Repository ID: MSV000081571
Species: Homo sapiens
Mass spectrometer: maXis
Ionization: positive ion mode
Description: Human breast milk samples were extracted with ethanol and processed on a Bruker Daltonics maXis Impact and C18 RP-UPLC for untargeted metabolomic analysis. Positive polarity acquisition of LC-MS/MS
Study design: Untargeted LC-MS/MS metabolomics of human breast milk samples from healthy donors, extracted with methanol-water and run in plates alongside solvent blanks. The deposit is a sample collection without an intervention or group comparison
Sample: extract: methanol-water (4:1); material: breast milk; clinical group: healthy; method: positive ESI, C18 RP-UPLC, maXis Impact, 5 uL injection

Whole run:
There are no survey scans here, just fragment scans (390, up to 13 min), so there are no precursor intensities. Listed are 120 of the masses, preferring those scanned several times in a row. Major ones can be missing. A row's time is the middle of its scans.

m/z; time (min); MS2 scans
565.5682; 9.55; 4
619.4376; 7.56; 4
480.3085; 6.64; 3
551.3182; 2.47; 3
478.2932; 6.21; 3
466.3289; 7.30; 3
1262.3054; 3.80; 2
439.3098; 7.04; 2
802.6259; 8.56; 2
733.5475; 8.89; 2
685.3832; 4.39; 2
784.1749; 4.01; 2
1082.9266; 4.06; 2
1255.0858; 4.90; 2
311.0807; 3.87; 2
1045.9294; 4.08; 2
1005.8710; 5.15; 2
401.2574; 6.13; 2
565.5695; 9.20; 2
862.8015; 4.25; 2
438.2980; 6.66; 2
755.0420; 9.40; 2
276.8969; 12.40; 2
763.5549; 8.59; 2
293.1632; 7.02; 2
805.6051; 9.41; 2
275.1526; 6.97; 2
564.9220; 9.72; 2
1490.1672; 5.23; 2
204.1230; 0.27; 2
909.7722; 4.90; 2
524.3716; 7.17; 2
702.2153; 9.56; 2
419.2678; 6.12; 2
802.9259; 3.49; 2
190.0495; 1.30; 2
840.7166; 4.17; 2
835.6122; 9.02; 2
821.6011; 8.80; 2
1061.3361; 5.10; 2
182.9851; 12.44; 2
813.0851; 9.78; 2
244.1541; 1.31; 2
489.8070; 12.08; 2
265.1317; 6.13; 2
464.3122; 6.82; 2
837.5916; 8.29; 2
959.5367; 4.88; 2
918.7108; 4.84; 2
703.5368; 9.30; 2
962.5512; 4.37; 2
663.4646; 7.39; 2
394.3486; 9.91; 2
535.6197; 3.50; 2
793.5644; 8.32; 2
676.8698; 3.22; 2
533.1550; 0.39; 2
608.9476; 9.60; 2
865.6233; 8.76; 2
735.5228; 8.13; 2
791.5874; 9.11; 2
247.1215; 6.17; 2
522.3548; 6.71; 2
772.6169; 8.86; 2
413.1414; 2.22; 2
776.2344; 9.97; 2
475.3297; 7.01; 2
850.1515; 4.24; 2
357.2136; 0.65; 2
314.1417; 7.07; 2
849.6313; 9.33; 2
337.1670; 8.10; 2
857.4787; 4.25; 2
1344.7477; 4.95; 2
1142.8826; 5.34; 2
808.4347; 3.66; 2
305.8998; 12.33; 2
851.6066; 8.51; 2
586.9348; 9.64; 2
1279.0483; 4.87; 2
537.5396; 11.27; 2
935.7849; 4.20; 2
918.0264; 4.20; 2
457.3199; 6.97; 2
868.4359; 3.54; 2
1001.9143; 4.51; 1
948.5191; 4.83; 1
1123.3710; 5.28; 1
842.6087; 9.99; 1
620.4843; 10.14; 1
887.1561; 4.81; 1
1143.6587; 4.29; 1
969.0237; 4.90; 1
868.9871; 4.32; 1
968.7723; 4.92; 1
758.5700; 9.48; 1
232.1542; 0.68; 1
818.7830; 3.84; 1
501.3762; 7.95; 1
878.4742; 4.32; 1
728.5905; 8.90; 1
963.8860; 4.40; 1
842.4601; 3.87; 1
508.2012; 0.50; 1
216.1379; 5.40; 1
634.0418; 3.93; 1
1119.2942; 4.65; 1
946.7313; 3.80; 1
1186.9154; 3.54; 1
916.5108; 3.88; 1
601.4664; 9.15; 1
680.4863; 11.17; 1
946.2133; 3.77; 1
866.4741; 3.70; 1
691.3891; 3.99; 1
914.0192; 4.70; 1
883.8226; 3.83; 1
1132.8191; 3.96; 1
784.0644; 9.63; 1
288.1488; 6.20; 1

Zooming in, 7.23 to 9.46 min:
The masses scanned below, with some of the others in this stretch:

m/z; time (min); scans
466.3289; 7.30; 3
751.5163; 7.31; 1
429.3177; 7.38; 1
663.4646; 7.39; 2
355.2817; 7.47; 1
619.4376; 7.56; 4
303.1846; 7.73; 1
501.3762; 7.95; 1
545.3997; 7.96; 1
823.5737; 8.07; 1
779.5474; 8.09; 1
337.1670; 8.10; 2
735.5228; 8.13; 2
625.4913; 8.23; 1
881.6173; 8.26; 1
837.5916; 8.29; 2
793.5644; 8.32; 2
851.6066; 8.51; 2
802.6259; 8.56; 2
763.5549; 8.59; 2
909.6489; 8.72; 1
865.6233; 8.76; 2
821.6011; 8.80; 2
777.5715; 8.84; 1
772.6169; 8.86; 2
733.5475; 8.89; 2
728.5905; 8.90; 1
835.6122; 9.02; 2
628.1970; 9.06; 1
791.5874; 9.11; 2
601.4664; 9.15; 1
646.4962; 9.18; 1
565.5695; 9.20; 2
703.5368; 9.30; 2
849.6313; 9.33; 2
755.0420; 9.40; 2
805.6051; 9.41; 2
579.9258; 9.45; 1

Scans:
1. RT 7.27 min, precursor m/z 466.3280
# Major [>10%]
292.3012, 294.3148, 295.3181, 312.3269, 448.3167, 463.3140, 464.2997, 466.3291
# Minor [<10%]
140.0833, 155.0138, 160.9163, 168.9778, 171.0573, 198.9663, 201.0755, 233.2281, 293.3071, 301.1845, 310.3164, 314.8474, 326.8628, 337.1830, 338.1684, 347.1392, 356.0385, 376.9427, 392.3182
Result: Likely the lipid LPE O-18:1 (C23H48NO6P, [M+H]+).
Annotated peaks:
292.3012 C20H38N+
294.3148 C20H40N+
312.3269 C20H42NO+
448.3167 C23H47NO5P+
466.3291 C23H49NO6P+ precursor

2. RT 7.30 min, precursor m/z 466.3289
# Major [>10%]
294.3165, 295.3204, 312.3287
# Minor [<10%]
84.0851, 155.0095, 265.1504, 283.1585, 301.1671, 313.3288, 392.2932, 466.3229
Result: Likely the lipid LPE O-18:1 (C23H48NO6P, [M+H]+). This scan alone may not settle the call.
Annotated peaks:
294.3165 C20H40N+
392.2932 C20H43NO4P+

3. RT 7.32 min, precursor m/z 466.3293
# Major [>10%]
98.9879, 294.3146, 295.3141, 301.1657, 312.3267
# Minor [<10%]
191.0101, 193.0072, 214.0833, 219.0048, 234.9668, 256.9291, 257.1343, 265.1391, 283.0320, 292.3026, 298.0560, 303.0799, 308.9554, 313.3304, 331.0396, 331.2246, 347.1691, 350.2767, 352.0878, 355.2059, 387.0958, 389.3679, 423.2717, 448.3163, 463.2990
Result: Likely the lipid LPE O-18:1 (C23H48NO6P, [M+H]+).
Annotated peaks:
191.0101 C6H8O5P+
214.0833 C6H17NO5P+
294.3146 C20H40N+
312.3267 C20H42NO+

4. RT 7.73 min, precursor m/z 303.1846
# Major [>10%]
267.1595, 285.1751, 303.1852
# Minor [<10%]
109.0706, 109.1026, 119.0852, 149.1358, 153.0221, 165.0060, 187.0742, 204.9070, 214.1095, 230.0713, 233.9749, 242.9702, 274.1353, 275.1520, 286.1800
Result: Losses from the precursor: H2O to 285.1751. By mass alone: 119.0852 C9H11+.

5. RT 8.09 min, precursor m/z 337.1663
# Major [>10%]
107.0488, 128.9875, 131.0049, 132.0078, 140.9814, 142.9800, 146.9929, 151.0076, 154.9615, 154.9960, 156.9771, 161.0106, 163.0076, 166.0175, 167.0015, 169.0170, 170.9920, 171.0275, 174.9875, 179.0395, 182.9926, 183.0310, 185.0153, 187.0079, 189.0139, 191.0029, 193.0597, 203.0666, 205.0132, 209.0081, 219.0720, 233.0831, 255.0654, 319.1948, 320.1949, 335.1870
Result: Reads as metal adduct ion. This scan alone may not settle the call.

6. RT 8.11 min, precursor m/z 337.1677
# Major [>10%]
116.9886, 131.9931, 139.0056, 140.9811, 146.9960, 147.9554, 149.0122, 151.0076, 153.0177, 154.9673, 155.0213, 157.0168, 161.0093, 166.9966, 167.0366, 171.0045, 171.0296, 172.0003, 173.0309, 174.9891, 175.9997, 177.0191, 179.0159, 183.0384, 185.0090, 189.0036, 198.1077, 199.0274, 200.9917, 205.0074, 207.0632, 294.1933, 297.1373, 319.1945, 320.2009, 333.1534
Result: Reads as metal adduct ion. This scan alone may not settle the call.

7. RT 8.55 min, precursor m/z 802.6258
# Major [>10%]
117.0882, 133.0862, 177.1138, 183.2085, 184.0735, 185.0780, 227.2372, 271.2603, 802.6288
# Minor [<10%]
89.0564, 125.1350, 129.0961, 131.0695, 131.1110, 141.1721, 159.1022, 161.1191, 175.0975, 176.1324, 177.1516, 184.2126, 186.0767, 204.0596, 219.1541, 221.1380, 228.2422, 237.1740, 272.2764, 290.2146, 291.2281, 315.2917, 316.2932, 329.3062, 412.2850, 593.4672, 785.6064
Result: By mass alone: 159.1022 C8H15O3+, 133.0862 C6H13O3+. Possible markers: 133.0862 (polyethylene glycol unit).

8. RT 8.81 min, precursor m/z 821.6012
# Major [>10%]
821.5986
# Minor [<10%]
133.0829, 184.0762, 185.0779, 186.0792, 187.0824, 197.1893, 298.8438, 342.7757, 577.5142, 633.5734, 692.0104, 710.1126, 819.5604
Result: Tentative composition C43H86N2O10P+. Likely class: Glycerophospholipids.
Annotated peaks:
184.0762 C12H10NO+
185.0779 C4H13N2O6+
186.0792 C11H10N2O+•
197.1893 C13H25O+
821.5986 C43H86N2O10P+ precursor

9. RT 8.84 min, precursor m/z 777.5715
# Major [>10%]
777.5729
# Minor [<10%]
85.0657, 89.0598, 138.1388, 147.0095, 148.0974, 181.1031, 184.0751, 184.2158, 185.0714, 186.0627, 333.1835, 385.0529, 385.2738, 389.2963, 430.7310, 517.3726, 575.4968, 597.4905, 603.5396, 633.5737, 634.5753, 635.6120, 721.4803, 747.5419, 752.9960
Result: By mass alone: 148.0974 C6H14NO3+, 89.0598 C4H9O2+.

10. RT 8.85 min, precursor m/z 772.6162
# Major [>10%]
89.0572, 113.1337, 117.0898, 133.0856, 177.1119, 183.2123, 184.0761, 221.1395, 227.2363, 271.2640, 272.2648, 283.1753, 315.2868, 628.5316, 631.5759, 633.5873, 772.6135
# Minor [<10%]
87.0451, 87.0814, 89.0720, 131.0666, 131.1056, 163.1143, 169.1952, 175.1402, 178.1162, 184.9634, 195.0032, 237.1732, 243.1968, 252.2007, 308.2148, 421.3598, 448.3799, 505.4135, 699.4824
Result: By mass alone: 169.1952 C12H25+, 87.0814 C5H11O+.

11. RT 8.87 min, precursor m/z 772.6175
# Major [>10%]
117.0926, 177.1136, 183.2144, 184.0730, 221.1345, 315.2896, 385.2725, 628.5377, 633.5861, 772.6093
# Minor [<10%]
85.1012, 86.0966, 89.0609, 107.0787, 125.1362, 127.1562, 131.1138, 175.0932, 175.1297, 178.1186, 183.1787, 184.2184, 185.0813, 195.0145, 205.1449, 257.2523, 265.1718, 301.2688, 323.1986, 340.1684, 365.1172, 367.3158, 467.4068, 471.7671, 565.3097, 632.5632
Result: [M+H]+ of PC O-36:2, C44H86NO7P (rule-based lipid annotation).
Annotated peaks:
85.1012 C6H13+
86.0966 C5H12N+
184.0730 C5H15NO4P+
185.0813 C9H13O4+
315.2896 C19H39O3+
323.1986 C15H32O5P+
632.5632 C40H74NO4+

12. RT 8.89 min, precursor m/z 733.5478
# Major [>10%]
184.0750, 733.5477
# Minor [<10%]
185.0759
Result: Tentative composition C39H78N2O8P+. This ion alone may not settle the call.
Annotated peaks:
184.0750 C12H10NO+
733.5477 C39H78N2O8P+ precursor

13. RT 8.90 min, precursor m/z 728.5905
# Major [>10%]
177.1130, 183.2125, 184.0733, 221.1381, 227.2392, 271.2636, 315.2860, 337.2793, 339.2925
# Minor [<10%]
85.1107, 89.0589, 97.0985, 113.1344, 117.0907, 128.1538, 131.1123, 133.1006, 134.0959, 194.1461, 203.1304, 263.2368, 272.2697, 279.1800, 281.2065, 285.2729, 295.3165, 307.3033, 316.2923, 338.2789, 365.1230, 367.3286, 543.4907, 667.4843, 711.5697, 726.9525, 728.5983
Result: By mass alone: 134.0959 C9H12N+, 133.1006 C10H13+, 89.0589 C4H9O2+.

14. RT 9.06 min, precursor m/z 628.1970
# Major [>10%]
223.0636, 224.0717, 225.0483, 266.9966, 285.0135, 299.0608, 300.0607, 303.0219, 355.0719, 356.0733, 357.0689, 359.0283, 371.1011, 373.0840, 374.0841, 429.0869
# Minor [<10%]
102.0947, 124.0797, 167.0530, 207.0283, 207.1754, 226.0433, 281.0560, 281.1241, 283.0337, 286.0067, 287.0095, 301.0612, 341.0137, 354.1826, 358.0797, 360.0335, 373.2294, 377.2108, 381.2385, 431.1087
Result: Reads as siloxane background ion.

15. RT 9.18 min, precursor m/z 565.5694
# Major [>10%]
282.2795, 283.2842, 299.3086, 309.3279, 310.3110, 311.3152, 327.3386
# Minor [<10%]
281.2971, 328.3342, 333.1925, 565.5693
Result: Tentatively N-[2-(hexadecanoylamino)ethyl]octadecanamide, CCCCCCCCCCCCCCCCCC(=O)NCCNC(=O)CCCCCCCCCCCCCCC or a related isomer (C36H72N2O2, [M+H]+). This scan alone may not settle the call.
Annotated peaks:
282.2795 C18H36NO+
309.3279 C20H41N2+
310.3110 C20H40NO+
327.3386 C20H43N2O+
565.5693 C36H73N2O2+ precursor

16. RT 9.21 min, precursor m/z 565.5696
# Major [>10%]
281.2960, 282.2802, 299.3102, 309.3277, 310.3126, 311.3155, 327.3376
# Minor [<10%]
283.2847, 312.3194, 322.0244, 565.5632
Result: Composition C36H73N2O2+; not identified further. This scan alone may not settle the call.

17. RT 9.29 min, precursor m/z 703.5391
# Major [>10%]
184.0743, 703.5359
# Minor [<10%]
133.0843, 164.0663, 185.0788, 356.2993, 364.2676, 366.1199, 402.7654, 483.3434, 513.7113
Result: Tentative composition C38H76N2O7P+.
Annotated peaks:
184.0743 C5H15NO4P+
703.5359 C38H76N2O7P+ precursor

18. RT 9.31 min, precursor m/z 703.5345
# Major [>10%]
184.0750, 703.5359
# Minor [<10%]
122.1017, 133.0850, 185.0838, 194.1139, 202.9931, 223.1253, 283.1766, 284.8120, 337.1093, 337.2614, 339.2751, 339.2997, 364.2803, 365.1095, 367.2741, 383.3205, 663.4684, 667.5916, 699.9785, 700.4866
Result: Tentative composition C38H76N2O7P+. This scan alone may not settle the call.
Annotated peaks:
184.0750 C12H10NO+
337.2614 C16H38N2O3P+
339.2997 C20H39N2O2+
703.5359 C38H76N2O7P+ precursor

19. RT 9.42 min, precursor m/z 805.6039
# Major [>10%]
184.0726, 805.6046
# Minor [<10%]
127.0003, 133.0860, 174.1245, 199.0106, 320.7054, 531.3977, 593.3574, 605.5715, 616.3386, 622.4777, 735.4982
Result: Tentative composition C43H86N2O9P+.
Annotated peaks:
184.0726 C5H15NO4P+
199.0106 C3H8N2O6P+
593.3574 C28H54N2O9P+
805.6046 C43H86N2O9P+ precursor

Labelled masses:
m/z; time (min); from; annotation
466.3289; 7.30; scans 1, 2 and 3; likely LPE O-18:1, C23H48NO6P [M+H]+
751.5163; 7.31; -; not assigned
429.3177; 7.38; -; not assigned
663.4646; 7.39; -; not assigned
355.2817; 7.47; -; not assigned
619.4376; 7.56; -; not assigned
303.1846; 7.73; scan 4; not assigned
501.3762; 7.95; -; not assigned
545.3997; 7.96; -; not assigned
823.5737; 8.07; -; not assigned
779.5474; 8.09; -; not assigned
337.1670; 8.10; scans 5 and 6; probably a metal adduct ion
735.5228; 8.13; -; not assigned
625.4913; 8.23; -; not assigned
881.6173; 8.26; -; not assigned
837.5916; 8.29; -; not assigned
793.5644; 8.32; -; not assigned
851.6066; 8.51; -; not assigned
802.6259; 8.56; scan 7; not assigned
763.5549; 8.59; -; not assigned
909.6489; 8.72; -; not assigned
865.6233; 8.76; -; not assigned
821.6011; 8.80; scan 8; tentatively C43H86N2O10P+
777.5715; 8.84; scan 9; not assigned
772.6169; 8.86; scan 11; PC O-36:2, C44H86NO7P [M+H]+
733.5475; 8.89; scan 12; tentatively C39H78N2O8P+
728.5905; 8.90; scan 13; not assigned
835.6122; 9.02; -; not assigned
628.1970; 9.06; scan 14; probably a siloxane background ion
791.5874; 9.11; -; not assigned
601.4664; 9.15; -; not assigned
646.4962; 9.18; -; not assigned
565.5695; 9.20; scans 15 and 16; tentatively N-[2-(hexadecanoylamino)ethyl]octadecanamide or an isomer, C36H72N2O2 [M+H]+, usually a lab contaminant
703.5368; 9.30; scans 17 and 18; tentatively C38H76N2O7P+
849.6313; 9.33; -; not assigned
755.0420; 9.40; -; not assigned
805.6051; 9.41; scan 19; tentatively C43H86N2O9P+
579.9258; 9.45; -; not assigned